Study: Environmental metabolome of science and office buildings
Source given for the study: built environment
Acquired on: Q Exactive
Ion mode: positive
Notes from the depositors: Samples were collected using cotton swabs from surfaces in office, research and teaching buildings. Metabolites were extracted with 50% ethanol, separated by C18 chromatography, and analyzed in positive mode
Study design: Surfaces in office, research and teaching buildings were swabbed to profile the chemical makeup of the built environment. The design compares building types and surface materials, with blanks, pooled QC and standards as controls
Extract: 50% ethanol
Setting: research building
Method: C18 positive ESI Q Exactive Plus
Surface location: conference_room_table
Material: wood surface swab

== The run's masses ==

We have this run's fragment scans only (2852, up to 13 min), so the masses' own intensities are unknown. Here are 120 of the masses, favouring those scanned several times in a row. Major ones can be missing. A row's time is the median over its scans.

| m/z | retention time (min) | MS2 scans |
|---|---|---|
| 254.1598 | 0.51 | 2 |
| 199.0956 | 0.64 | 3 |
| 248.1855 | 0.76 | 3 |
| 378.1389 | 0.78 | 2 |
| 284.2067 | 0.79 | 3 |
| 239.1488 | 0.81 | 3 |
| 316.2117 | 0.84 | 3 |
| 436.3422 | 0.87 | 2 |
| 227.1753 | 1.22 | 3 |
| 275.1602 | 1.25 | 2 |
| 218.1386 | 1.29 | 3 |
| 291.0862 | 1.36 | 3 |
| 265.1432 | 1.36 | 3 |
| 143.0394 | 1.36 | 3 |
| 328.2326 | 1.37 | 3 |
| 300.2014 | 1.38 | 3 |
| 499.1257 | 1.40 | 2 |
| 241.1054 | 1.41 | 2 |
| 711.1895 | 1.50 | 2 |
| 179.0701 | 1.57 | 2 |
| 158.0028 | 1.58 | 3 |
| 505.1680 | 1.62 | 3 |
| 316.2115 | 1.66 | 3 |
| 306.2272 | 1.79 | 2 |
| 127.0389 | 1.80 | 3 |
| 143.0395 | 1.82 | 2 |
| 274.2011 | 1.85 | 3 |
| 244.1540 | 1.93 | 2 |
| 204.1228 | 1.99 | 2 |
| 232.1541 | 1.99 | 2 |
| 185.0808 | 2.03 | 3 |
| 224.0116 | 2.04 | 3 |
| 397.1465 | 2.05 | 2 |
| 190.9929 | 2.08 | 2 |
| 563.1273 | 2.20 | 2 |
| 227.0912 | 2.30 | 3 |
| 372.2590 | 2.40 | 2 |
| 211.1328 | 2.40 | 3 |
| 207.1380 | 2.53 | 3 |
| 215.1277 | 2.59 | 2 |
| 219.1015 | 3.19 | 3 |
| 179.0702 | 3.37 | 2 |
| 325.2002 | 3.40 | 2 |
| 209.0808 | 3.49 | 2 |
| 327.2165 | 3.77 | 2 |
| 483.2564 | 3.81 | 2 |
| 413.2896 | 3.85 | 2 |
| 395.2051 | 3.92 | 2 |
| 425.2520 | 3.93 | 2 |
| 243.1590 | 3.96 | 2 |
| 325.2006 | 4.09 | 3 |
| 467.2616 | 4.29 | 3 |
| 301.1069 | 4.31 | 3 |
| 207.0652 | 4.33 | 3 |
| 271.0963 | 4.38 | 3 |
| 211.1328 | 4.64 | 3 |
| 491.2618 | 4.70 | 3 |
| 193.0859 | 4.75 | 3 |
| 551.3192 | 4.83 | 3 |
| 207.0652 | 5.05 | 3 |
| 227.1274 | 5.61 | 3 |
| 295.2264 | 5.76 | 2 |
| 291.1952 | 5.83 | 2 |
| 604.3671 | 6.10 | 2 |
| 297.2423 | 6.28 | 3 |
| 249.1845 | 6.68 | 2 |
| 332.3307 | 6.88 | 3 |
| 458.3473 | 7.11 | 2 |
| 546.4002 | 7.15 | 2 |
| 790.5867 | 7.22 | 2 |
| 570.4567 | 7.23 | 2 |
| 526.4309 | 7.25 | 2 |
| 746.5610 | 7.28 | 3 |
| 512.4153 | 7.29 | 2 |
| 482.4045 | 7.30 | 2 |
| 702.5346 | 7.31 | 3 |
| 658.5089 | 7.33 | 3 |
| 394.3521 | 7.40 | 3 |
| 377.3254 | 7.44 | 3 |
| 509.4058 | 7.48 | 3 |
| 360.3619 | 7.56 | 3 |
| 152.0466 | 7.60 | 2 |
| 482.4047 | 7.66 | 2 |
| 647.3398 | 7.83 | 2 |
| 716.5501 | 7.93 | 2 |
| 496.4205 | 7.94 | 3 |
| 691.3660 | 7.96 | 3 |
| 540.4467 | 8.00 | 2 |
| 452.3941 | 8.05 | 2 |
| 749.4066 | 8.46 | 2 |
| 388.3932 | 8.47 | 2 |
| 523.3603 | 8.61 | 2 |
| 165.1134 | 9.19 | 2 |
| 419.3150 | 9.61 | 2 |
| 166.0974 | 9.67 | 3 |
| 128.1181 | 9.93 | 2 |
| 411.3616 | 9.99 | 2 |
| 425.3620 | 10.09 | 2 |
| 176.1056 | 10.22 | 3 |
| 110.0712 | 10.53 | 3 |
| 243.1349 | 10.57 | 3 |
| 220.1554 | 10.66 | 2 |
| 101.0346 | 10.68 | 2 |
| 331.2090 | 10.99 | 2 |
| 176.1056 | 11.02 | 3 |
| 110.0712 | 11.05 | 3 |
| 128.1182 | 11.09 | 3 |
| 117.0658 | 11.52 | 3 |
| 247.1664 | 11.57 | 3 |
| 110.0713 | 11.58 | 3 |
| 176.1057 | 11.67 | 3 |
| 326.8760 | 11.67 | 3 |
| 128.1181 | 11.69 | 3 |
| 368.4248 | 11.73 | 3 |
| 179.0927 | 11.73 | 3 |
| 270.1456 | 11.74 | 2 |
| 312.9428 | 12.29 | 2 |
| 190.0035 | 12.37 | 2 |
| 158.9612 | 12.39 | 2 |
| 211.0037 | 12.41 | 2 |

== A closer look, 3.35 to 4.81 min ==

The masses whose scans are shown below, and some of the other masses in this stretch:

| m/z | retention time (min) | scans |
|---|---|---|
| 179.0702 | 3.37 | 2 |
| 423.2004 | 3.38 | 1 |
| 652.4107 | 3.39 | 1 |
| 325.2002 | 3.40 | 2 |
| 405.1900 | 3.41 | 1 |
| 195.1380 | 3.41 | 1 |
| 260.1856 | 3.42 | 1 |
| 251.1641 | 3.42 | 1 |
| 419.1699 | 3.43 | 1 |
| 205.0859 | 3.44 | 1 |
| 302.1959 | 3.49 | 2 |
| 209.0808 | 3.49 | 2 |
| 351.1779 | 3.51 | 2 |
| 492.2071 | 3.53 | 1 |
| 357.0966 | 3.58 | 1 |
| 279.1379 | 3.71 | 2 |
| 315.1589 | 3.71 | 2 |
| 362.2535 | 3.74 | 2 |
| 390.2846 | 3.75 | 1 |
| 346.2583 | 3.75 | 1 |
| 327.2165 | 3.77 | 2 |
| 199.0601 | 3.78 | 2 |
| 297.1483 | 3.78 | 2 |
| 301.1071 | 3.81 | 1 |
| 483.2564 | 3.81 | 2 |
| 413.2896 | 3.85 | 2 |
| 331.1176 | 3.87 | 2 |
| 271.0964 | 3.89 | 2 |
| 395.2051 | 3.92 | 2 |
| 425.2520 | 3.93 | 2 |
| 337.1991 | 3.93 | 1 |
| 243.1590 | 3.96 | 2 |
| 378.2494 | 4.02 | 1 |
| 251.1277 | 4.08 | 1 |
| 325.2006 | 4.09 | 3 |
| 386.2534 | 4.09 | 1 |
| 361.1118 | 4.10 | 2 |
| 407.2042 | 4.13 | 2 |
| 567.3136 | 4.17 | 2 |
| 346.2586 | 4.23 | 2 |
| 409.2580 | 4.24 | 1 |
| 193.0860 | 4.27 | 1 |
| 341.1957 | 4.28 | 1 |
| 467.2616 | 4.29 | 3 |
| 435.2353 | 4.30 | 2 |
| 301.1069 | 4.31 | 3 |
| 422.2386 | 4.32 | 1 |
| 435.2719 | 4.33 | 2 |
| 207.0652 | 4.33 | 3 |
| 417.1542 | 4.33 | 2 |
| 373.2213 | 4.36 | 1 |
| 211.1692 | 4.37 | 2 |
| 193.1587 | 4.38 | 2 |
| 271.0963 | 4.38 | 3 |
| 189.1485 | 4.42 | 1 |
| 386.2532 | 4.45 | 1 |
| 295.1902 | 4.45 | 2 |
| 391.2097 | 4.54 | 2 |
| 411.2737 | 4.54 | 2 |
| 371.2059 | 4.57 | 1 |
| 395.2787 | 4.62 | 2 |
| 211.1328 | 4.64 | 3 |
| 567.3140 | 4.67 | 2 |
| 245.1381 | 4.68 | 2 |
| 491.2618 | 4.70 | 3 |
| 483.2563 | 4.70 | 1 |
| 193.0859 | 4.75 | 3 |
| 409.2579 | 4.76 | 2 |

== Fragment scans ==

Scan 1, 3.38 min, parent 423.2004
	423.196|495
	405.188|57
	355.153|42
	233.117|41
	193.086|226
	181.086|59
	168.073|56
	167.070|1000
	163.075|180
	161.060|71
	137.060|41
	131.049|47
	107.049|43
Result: Tentatively 5,5'-Dimethoxysecoisolariciresinol, COc1cc(CC(CO)C(CO)Cc2cc(OC)c(O)c(OC)c2)cc(OC)c1O (C22H30O8, [M+H]+). Confidence 0.56. Class: Dibenzylbutane lignans.
Structure candidates for C22H30O8 [M+H]+, most likely first: 5,5'-Dimethoxysecoisolariciresinol, COc1cc(CC(CO)C(CO)Cc2cc(OC)c(O)c(OC)c2)cc(OC)c1O, p=0.56; COc1cc(CC(O)C(O)CC(O)CCc2cc(OC)c(O)c(OC)c2)ccc1O, p=0.04; none of these, p=0.40
Peak assignments: m/z 107.049 C7H7O+; m/z 131.049 C9H7O+; m/z 137.060 C8H9O2+; m/z 161.060 C10H9O2+; m/z 163.075 C10H11O2+; m/z 167.070 C9H11O3+; m/z 181.086 C10H13O3+; m/z 193.086 C11H13O3+; m/z 233.117 C14H17O3+ (loss of C8H14O5); m/z 355.153 C21H23O5+

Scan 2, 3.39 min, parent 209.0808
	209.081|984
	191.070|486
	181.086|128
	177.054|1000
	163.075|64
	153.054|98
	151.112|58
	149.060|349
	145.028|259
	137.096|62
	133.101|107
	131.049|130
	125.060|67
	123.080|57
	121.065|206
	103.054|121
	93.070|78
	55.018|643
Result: Formula C11H12O4, ion [M+H]+. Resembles Sinapaldehyde (COc1cc(C=CC=O)cc(OC)c1O) but not peak for peak; possibly an isomer. Belongs to Phenols.
Peak assignments: m/z 55.018 C3H3O+ (loss of C8H10O3); m/z 93.070 C7H9+ (loss of C4H4O4); m/z 103.054 C8H7+ (loss of C3H6O4); m/z 121.065 C8H9O+ (loss of C3H4O3); m/z 131.049 C9H7O+ (loss of C2H6O3); m/z 145.028 C9H5O2+; m/z 149.060 C9H9O2+ (loss of C2H4O2); m/z 153.054 C8H9O3+ (loss of C3H4O); m/z 177.054 C10H9O3+ (loss of CH4O); m/z 191.070 C11H11O3+ (loss of H2O); m/z 209.081 precursor

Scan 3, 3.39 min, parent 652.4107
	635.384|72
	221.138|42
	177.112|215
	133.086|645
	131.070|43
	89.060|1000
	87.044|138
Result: Formula C28H58O15, ion [M+NH4]+. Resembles HO-PEG14-OH (OCCOCCOCCOCCOCCOCCOCCOCCOCCOCCOCCOCCOCCOCCO) but not peak for peak; possibly an isomer.
Peak assignments: m/z 87.044 C4H7O2+; m/z 89.060 C4H9O2+; m/z 131.070 C6H11O3+; m/z 133.086 C6H13O3+; m/z 177.112 C8H17O4+; m/z 221.138 C10H21O5+

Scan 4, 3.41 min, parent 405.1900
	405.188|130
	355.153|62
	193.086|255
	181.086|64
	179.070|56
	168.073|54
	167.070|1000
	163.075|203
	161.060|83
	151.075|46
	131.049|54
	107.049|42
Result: Appears at about the same time as scan 1, and the two masses fit one molecule, C22H30O8, as [M+H]+ there and [M+H-H2O]+ here. The ion is then C22H29O7+.
Peak assignments: m/z 107.049 C7H7O+; m/z 131.049 C9H7O+; m/z 151.075 C9H11O2+; m/z 161.060 C10H9O2+; m/z 163.075 C10H11O2+; m/z 167.070 C9H11O3+; m/z 179.070 C10H11O3+; m/z 181.086 C10H13O3+; m/z 193.086 C11H13O3+; m/z 355.153 C21H23O5+; m/z 405.188 precursor

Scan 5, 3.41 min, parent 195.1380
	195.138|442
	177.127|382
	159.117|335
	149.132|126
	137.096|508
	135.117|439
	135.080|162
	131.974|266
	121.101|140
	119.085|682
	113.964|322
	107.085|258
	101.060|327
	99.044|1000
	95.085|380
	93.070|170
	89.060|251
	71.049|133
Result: Composition C12H19O2+; not identified further. Confidence 1.00.
Peak assignments: m/z 71.049 C4H7O+ (loss of C8H12O); m/z 93.070 C7H9+ (loss of C5H10O2); m/z 95.085 C7H11+ (loss of C5H8O2); m/z 99.044 C5H7O2+ (loss of C7H12); m/z 101.060 C5H9O2+ (loss of C7H10); m/z 107.085 C8H11+ (loss of C4H8O2); m/z 119.085 C9H11+ (loss of C3H8O2); m/z 121.101 C9H13+ (loss of C3H6O2); m/z 135.080 C9H11O+ (loss of C3H8O); m/z 135.117 C10H15+ (loss of C2H4O2); m/z 137.096 C9H13O+ (loss of C3H6O); m/z 149.132 C11H17+ (loss of CH2O2); m/z 159.117 C12H15+ (loss of 2 H2O); m/z 177.127 C12H17O+ (loss of H2O); m/z 195.138 precursor

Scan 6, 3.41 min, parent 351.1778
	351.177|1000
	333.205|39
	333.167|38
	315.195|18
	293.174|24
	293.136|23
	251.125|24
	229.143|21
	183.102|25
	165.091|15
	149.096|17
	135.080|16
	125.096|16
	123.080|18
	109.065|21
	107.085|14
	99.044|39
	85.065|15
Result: Likely formula C17H28O6 ([M+Na]+, ion C17H28NaO6+). Confidence 0.91.
Peak assignments: m/z 85.065 C5H9O+; m/z 99.044 C5H7O2+; m/z 107.085 C8H11+; m/z 109.065 C7H9O+; m/z 123.080 C8H11O+; m/z 125.096 C8H13O+; m/z 135.080 C9H11O+; m/z 149.096 C10H13O+; m/z 165.091 C10H13O2+ (loss of C7H15NaO4); m/z 183.102 C10H15O3+ (loss of C7H13NaO3); m/z 229.143 C12H21O4+ (loss of C5H7NaO2); m/z 251.125 C12H20NaO4+ (loss of C5H8O2); m/z 293.136 C14H22NaO5+ (loss of C3H6O); m/z 293.174 C17H25O4+; m/z 333.167 C17H26NaO5+ (loss of H2O); m/z 351.177 precursor

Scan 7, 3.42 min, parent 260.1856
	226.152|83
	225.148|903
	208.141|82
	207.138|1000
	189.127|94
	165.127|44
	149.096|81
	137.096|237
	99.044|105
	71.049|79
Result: Likely formula C13H22O4 ([M+NH4]+, ion C13H26NO4+). Confidence 0.99.
Peak assignments: m/z 71.049 C4H7O+ (loss of C9H19NO3); m/z 99.044 C5H7O2+ (loss of C8H19NO2); m/z 137.096 C9H13O+; m/z 149.096 C10H13O+; m/z 165.127 C11H17O+; m/z 189.127 C13H17O+; m/z 207.138 C13H19O2+ (loss of 2 H2O + NH3); m/z 225.148 C13H21O3+ (loss of H2O + NH3)

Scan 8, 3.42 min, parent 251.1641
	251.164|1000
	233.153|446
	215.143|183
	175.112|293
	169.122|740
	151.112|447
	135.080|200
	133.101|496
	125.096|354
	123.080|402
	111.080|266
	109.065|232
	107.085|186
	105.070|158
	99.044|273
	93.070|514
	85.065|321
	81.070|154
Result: Composition C15H23O3+; not identified further. Confidence 1.00.
Peak assignments: m/z 81.070 C6H9+ (loss of C9H14O3); m/z 85.065 C5H9O+ (loss of C10H14O2); m/z 93.070 C7H9+ (loss of C8H14O3); m/z 99.044 C5H7O2+ (loss of C10H16O); m/z 105.070 C8H9+ (loss of C7H14O3); m/z 107.085 C8H11+ (loss of C7H12O3); m/z 109.065 C7H9O+ (loss of C8H14O2); m/z 111.080 C7H11O+ (loss of C8H12O2); m/z 123.080 C8H11O+ (loss of C7H12O2); m/z 125.096 C8H13O+ (loss of C7H10O2); m/z 133.101 C10H13+ (loss of C5H10O3); m/z 135.080 C9H11O+ (loss of C6H12O2); m/z 151.112 C10H15O+ (loss of C5H8O2); m/z 169.122 C10H17O2+ (loss of C5H6O); m/z 175.112 C12H15O+ (loss of C3H8O2); m/z 215.143 C15H19O+ (loss of 2 H2O); m/z 233.153 C15H21O2+ (loss of H2O); m/z 251.164 precursor

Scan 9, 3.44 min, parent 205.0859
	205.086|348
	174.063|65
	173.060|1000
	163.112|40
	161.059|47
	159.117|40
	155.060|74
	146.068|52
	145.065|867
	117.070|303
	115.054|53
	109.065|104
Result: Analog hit: Sinapyl alcohol | COc1cc(C=CCO)cc(OC)c1O | [M+H-H2O]+ | delta +12.0000 | +C. 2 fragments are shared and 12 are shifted. That gives C12H13O3+. The formula is firmer than the structure.
Peak assignments: m/z 109.065 C7H9O+ (loss of C5H4O2); m/z 115.054 C9H7+ (loss of C3H6O3); m/z 117.070 C9H9+ (loss of C3H4O3); m/z 145.065 C10H9O+ (loss of C2H4O2); m/z 161.059 C10H9O2+ (loss of C2H4O); m/z 173.060 C11H9O2+ (loss of CH4O); m/z 205.086 precursor

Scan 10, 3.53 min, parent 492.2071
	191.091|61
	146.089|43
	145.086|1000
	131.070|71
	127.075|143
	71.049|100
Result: Likely formula C21H30O12 ([M+NH4]+, ion C21H34NO12+). Confidence 0.92.
Peak assignments: m/z 71.049 C4H7O+; m/z 127.075 C7H11O2+; m/z 131.070 C6H11O3+; m/z 145.086 C7H13O3+; m/z 191.091 C8H15O5+

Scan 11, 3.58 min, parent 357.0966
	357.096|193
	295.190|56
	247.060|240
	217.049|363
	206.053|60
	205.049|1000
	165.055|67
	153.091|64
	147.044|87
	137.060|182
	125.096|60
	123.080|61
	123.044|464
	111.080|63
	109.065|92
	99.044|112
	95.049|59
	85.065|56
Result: Likely formula C19H16O7 ([M+H]+, ion C19H17O7+). Confidence 0.98.
Peak assignments: m/z 85.065 C5H9O+; m/z 95.049 C6H7O+; m/z 99.044 C5H7O2+; m/z 109.065 C7H9O+; m/z 111.080 C7H11O+; m/z 123.044 C7H7O2+; m/z 123.080 C8H11O+; m/z 137.060 C8H9O2+; m/z 147.044 C9H7O2+; m/z 165.055 C9H9O3+ (loss of C10H8O4); m/z 205.049 C11H9O4+ (loss of C8H8O3); m/z 217.049 C12H9O4+ (loss of C7H8O3); m/z 247.060 C13H11O5+ (loss of C6H6O2); m/z 357.096 precursor

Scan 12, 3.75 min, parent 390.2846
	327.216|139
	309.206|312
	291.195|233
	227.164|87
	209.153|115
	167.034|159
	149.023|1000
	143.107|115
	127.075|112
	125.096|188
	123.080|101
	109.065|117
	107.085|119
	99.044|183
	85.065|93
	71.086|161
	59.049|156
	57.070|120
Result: Composition C20H40NO6+; not identified further. A better scan would help confirm this. Confidence 0.91.
Peak assignments: m/z 57.070 C4H9+; m/z 59.049 C3H7O+; m/z 71.086 C5H11+; m/z 85.065 C5H9O+; m/z 99.044 C5H7O2+; m/z 107.085 C8H11+; m/z 109.065 C7H9O+; m/z 123.080 C8H11O+; m/z 125.096 C8H13O+; m/z 127.075 C7H11O2+; m/z 143.107 C8H15O2+; m/z 149.023 C8H5O3+; m/z 167.034 C8H7O4+; m/z 209.153 C13H21O2+; m/z 227.164 C13H23O3+ (loss of C7H17NO3); m/z 291.195 C18H27O3+; m/z 309.206 C18H29O4+; m/z 327.216 C18H31O5+

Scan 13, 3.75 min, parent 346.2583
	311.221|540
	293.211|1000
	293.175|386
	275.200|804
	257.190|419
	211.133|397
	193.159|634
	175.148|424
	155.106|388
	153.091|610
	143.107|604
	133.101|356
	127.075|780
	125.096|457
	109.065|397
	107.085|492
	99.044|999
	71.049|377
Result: Likely formula C18H32O5 ([M+NH4]+, ion C18H36NO5+). Confidence 0.88.
Peak assignments: m/z 71.049 C4H7O+; m/z 99.044 C5H7O2+; m/z 107.085 C8H11+; m/z 109.065 C7H9O+; m/z 125.096 C8H13O+; m/z 127.075 C7H11O2+; m/z 133.101 C10H13+; m/z 143.107 C8H15O2+; m/z 153.091 C9H13O2+; m/z 155.106 C9H15O2+ (loss of C9H21NO3); m/z 175.148 C13H19+; m/z 257.190 C18H25O+; m/z 275.200 C18H27O2+; m/z 293.211 C18H29O3+ (loss of 2 H2O + NH3); m/z 311.221 C18H31O4+ (loss of H2O + NH3)

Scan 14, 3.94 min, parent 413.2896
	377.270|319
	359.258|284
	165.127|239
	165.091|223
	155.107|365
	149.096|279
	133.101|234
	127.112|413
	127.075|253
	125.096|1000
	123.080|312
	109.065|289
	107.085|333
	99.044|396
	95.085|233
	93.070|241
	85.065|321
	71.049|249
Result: Ion formula probably C23H41O6+. Confidence 0.64.
Peak assignments: m/z 71.049 C4H7O+; m/z 85.065 C5H9O+; m/z 93.070 C7H9+; m/z 95.085 C7H11+; m/z 99.044 C5H7O2+; m/z 107.085 C8H11+; m/z 109.065 C7H9O+; m/z 123.080 C8H11O+; m/z 125.096 C8H13O+; m/z 127.075 C7H11O2+; m/z 127.112 C8H15O+; m/z 133.101 C10H13+; m/z 149.096 C10H13O+; m/z 155.107 C9H15O2+; m/z 165.091 C10H13O2+; m/z 165.127 C11H17O+; m/z 359.258 C23H35O3+ (loss of 3 H2O); m/z 377.270 C23H37O4+ (loss of 2 H2O)

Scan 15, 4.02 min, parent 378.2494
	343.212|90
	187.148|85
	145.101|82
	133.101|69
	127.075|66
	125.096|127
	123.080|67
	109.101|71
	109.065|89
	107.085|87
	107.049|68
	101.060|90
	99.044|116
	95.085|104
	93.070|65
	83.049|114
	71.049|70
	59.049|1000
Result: Likely formula C18H32O7 ([M+NH4]+, ion C18H36NO7+). Confidence 0.97.
Peak assignments: m/z 59.049 C3H7O+; m/z 71.049 C4H7O+; m/z 83.049 C5H7O+; m/z 93.070 C7H9+; m/z 95.085 C7H11+; m/z 99.044 C5H7O2+; m/z 101.060 C5H9O2+; m/z 107.049 C7H7O+; m/z 107.085 C8H11+; m/z 109.065 C7H9O+; m/z 109.101 C8H13+; m/z 123.080 C8H11O+; m/z 125.096 C8H13O+; m/z 127.075 C7H11O2+; m/z 133.101 C10H13+; m/z 145.101 C11H13+; m/z 187.148 C14H19+; m/z 343.212 C18H31O6+ (loss of H2O + NH3)

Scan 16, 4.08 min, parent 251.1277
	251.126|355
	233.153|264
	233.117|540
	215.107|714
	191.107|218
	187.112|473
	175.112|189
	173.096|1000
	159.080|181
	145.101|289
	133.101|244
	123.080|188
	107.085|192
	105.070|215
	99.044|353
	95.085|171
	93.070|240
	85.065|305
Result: Composition C14H19O4+; not identified further. Confidence 1.00.
Peak assignments: m/z 85.065 C5H9O+ (loss of C9H10O3); m/z 93.070 C7H9+ (loss of C7H10O4); m/z 95.085 C7H11+ (loss of C7H8O4); m/z 99.044 C5H7O2+ (loss of C9H12O2); m/z 105.070 C8H9+ (loss of C6H10O4); m/z 107.085 C8H11+ (loss of C6H8O4); m/z 123.080 C8H11O+ (loss of C6H8O3); m/z 133.101 C10H13+ (loss of C4H6O4); m/z 145.101 C11H13+ (loss of C3H6O4); m/z 159.080 C11H11O+ (loss of C3H8O3); m/z 173.096 C12H13O+ (loss of C2H6O3); m/z 175.112 C12H15O+ (loss of C2H4O3); m/z 187.112 C13H15O+ (loss of CH2O2 + H2O); m/z 191.107 C12H15O2+ (loss of C2H4O2); m/z 215.107 C14H15O2+ (loss of 2 H2O); m/z 233.117 C14H17O3+ (loss of H2O); m/z 251.126 precursor

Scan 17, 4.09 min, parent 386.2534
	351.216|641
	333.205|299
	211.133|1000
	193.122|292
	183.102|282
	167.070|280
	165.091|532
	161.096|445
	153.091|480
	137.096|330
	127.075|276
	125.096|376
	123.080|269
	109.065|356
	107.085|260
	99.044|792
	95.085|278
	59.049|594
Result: Composition C20H36NO6+; not identified further. Confidence 0.98.
Peak assignments: m/z 59.049 C3H7O+; m/z 95.085 C7H11+; m/z 99.044 C5H7O2+; m/z 107.085 C8H11+; m/z 109.065 C7H9O+; m/z 123.080 C8H11O+; m/z 125.096 C8H13O+; m/z 127.075 C7H11O2+; m/z 137.096 C9H13O+; m/z 153.091 C9H13O2+; m/z 161.096 C11H13O+; m/z 165.091 C10H13O2+; m/z 167.070 C9H11O3+; m/z 183.102 C10H15O3+; m/z 193.122 C12H17O2+ (loss of C8H19NO4); m/z 211.133 C12H19O3+ (loss of C8H17NO3); m/z 333.205 C20H29O4+ (loss of 2 H2O + NH3); m/z 351.216 C20H31O5+ (loss of H2O + NH3)

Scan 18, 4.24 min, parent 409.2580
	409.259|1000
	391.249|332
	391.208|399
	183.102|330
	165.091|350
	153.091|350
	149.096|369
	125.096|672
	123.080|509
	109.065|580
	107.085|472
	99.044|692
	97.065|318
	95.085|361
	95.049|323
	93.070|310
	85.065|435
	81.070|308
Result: Precursor ion composition C23H37O6+; no structure assigned.
Peak assignments: m/z 81.070 C6H9+; m/z 85.065 C5H9O+; m/z 93.070 C7H9+; m/z 95.049 C6H7O+; m/z 95.085 C7H11+; m/z 97.065 C6H9O+; m/z 99.044 C5H7O2+; m/z 107.085 C8H11+; m/z 109.065 C7H9O+; m/z 123.080 C8H11O+; m/z 125.096 C8H13O+; m/z 149.096 C10H13O+; m/z 153.091 C9H13O2+; m/z 165.091 C10H13O2+; m/z 183.102 C10H15O3+; m/z 391.249 C23H35O5+ (loss of H2O); m/z 409.259 precursor

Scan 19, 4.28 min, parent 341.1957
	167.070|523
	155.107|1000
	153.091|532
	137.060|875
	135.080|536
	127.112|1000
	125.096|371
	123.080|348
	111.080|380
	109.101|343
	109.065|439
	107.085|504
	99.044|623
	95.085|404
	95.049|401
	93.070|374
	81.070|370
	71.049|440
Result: Composition C18H29O6+; not identified further. Confidence 0.98.
Peak assignments: m/z 71.049 C4H7O+; m/z 81.070 C6H9+; m/z 93.070 C7H9+; m/z 95.049 C6H7O+; m/z 95.085 C7H11+; m/z 99.044 C5H7O2+; m/z 107.085 C8H11+; m/z 109.065 C7H9O+; m/z 109.101 C8H13+; m/z 111.080 C7H11O+; m/z 123.080 C8H11O+; m/z 125.096 C8H13O+; m/z 127.112 C8H15O+; m/z 135.080 C9H11O+; m/z 137.060 C8H9O2+; m/z 153.091 C9H13O2+ (loss of C9H16O4); m/z 155.107 C9H15O2+ (loss of C9H14O4); m/z 167.070 C9H11O3+ (loss of C9H18O3)

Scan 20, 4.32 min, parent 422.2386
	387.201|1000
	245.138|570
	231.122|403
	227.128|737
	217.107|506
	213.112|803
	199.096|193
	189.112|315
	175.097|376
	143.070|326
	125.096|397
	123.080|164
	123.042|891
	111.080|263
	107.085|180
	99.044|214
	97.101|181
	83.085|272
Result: Composition C19H36NO9+; not identified further. Another ion of the same compound would help confirm this. Confidence 0.95.
Peak assignments: m/z 83.085 C6H11+; m/z 97.101 C7H13+; m/z 99.044 C5H7O2+; m/z 107.085 C8H11+; m/z 111.080 C7H11O+; m/z 123.080 C8H11O+; m/z 125.096 C8H13O+; m/z 143.070 C7H11O3+; m/z 175.097 C8H15O4+; m/z 189.112 C9H17O4+; m/z 199.096 C10H15O4+; m/z 213.112 C11H17O4+; m/z 217.107 C10H17O5+; m/z 227.128 C12H19O4+ (loss of C7H17NO5); m/z 231.122 C11H19O5+ (loss of C8H17NO4); m/z 245.138 C12H21O5+ (loss of C7H15NO4); m/z 387.201 C19H31O8+ (loss of H2O + NH3)

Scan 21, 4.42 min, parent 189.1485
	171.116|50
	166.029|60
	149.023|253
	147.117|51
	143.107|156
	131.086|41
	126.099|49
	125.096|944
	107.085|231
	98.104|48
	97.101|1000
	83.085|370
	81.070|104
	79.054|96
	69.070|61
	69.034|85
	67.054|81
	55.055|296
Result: Likely formula C10H20O3 ([M+H]+, ion C10H21O3+). Confidence 0.96. Class: Fatty Acyls.
Peak assignments: m/z 55.055 C4H7+ (loss of C6H14O3); m/z 67.054 C5H7+; m/z 69.034 C4H5O+; m/z 69.070 C5H9+ (loss of C5H12O3); m/z 79.054 C6H7+; m/z 81.070 C6H9+; m/z 83.085 C6H11+ (loss of C4H10O3); m/z 97.101 C7H13+ (loss of C3H8O3); m/z 107.085 C8H11+; m/z 125.096 C8H13O+; m/z 143.107 C8H15O2+ (loss of C2H6O)

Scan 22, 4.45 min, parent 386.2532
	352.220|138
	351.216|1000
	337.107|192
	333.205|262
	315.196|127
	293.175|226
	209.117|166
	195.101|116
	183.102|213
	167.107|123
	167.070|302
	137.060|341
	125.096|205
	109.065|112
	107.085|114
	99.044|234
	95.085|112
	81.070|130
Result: Ion formula probably C20H36NO6+. Another ion of the same compound would help confirm this. Confidence 0.72.
Peak assignments: m/z 81.070 C6H9+; m/z 95.085 C7H11+; m/z 99.044 C5H7O2+; m/z 107.085 C8H11+; m/z 109.065 C7H9O+; m/z 125.096 C8H13O+; m/z 137.060 C8H9O2+; m/z 167.070 C9H11O3+; m/z 167.107 C10H15O2+; m/z 183.102 C10H15O3+; m/z 195.101 C11H15O3+ (loss of C9H21NO3); m/z 209.117 C12H17O3+ (loss of C8H19NO3); m/z 293.175 C17H25O4+; m/z 315.196 C20H27O3+; m/z 333.205 C20H29O4+ (loss of 2 H2O + NH3); m/z 351.216 C20H31O5+ (loss of H2O + NH3)

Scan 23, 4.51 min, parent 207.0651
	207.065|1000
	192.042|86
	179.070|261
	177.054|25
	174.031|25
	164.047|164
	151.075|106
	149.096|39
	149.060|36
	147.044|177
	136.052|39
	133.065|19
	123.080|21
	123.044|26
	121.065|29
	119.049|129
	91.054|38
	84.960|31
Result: Likely formula C11H10O4 ([M+H]+, ion C11H11O4+). Confidence 0.97.
Peak assignments: m/z 91.054 C7H7+ (loss of C4H4O4); m/z 119.049 C8H7O+ (loss of C3H4O3); m/z 121.065 C8H9O+ (loss of C3H2O3); m/z 123.044 C7H7O2+ (loss of C4H4O2); m/z 123.080 C8H11O+ (loss of C3O3); m/z 133.065 C9H9O+ (loss of C2H2O3); m/z 136.052 C8H8O2+•; m/z 147.044 C9H7O2+ (loss of C2H4O2); m/z 149.060 C9H9O2+ (loss of C2H2O2); m/z 151.075 C9H11O2+ (loss of C2O2); m/z 164.047 C9H8O3+•; m/z 177.054 C10H9O3+ (loss of CH2O); m/z 179.070 C10H11O3+ (loss of CO); m/z 192.042 C10H8O4+•; m/z 207.065 precursor

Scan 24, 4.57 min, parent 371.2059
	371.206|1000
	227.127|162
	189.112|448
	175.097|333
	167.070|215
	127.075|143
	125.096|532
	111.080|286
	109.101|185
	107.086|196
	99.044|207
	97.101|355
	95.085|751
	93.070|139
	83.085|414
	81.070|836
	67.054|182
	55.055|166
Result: Formula only (level 4): ion C19H31O7+; adduct uncertain.
Peak assignments: m/z 55.055 C4H7+; m/z 67.054 C5H7+; m/z 81.070 C6H9+; m/z 83.085 C6H11+; m/z 93.070 C7H9+; m/z 95.085 C7H11+; m/z 97.101 C7H13+; m/z 99.044 C5H7O2+; m/z 107.086 C8H11+; m/z 109.101 C8H13+; m/z 111.080 C7H11O+; m/z 125.096 C8H13O+; m/z 127.075 C7H11O2+; m/z 167.070 C9H11O3+; m/z 175.097 C8H15O4+ (loss of C11H16O3); m/z 189.112 C9H17O4+ (loss of C10H14O3); m/z 227.127 C12H19O4+ (loss of C7H12O3); m/z 371.206 precursor

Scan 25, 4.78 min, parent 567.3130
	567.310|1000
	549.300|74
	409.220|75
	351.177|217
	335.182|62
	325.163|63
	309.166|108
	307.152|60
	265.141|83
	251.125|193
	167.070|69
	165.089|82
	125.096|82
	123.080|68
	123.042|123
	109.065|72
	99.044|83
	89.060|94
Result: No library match. No formula scored well. Fragments with one fitting formula: 125.096 C8H13O+, 123.080 C8H11O+, 109.065 C7H9O+, 99.044 C5H7O2+, 89.060 C4H9O2+. Often a marker: 89.060 (polyethylene glycol unit); isomers are possible.

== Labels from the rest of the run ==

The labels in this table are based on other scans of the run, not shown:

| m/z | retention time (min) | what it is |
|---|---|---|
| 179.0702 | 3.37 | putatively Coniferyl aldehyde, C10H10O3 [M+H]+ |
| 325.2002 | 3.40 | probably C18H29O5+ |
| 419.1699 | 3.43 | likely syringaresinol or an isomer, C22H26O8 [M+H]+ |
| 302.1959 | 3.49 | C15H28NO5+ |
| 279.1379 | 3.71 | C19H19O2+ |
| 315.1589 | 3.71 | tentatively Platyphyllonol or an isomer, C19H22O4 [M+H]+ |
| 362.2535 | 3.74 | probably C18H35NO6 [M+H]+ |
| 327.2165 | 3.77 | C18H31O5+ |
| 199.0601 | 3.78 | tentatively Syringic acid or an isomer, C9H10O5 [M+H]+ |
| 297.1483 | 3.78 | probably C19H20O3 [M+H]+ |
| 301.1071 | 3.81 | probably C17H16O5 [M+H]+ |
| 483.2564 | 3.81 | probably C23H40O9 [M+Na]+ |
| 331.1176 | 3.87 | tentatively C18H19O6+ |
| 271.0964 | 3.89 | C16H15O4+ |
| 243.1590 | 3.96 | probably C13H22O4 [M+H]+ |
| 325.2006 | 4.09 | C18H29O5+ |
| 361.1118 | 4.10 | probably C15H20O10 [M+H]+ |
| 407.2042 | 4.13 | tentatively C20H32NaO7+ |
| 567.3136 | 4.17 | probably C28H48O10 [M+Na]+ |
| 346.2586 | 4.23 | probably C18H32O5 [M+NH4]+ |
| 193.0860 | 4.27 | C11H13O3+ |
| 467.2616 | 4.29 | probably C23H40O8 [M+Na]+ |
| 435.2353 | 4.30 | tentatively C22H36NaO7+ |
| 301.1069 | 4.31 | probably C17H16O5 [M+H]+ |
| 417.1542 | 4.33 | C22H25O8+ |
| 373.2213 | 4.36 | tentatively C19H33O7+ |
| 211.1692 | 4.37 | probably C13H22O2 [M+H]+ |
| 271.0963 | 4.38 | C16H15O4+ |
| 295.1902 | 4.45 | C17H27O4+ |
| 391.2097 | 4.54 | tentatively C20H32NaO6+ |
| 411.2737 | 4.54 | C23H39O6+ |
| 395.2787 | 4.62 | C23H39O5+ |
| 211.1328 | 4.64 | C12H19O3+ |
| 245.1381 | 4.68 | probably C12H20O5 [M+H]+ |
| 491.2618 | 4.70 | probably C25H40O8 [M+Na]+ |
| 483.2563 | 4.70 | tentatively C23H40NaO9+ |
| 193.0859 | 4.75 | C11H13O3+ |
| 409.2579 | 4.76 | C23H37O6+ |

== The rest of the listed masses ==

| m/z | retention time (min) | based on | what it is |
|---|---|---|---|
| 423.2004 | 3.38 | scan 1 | tentatively 5,5'-Dimethoxysecoisolariciresinol, C22H30O8 [M+H]+ |
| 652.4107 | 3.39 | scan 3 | tentatively HO-PEG14-OH or an isomer, C28H58O15 [M+NH4]+, usually a lab contaminant |
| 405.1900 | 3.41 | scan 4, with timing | probably [M+H-H2O]+ of the molecule that gives 423.2004 (tentatively 5,5'-Dimethoxysecoisolariciresinol) |
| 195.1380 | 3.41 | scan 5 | C12H19O2+ |
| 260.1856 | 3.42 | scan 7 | probably C13H22O4 [M+NH4]+ |
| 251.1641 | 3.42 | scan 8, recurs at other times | C15H23O3+ (perhaps background, or a peak's tail) |
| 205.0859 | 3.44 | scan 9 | C12H13O3+ |
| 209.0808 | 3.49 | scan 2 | tentatively Sinapaldehyde or an isomer, C11H12O4 [M+H]+ |
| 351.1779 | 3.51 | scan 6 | probably C17H28O6 [M+Na]+ |
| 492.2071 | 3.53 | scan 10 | probably C21H30O12 [M+NH4]+ |
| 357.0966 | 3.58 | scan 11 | probably C19H16O7 [M+H]+ |
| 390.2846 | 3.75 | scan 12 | probably C20H40NO6+ |
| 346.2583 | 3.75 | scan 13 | probably C18H32O5 [M+NH4]+ |
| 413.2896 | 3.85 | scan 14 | tentatively C23H41O6+ |
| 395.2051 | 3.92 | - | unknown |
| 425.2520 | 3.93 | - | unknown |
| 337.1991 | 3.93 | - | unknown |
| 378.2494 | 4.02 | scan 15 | probably C18H32O7 [M+NH4]+ |
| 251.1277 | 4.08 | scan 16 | C14H19O4+ |
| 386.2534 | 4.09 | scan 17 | C20H36NO6+ |
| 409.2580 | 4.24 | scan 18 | C23H37O6+ |
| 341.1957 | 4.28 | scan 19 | C18H29O6+ |
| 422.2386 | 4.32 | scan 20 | probably C19H36NO9+ |
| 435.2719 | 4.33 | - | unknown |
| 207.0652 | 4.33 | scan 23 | probably C11H10O4 [M+H]+ |
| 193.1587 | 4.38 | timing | probably [M+H-H2O]+ of the molecule that gives 211.1692 (C13H22O2) |
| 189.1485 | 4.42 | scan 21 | probably C10H20O3 [M+H]+ |
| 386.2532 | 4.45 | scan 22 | tentatively C20H36NO6+ |
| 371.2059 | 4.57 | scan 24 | C19H31O7+ |
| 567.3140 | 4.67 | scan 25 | unknown |

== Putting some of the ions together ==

- At 3.38 min, 2 masses probably come from one molecule, tentatively 5,5'-Dimethoxysecoisolariciresinol (C22H30O8): 423.2004 [M+H]+ and 405.1900 [M+H-H2O]+.
- At 4.37 min, 2 masses probably come from one molecule, C13H22O2: 211.1692 [M+H]+ and 193.1587 [M+H-H2O]+.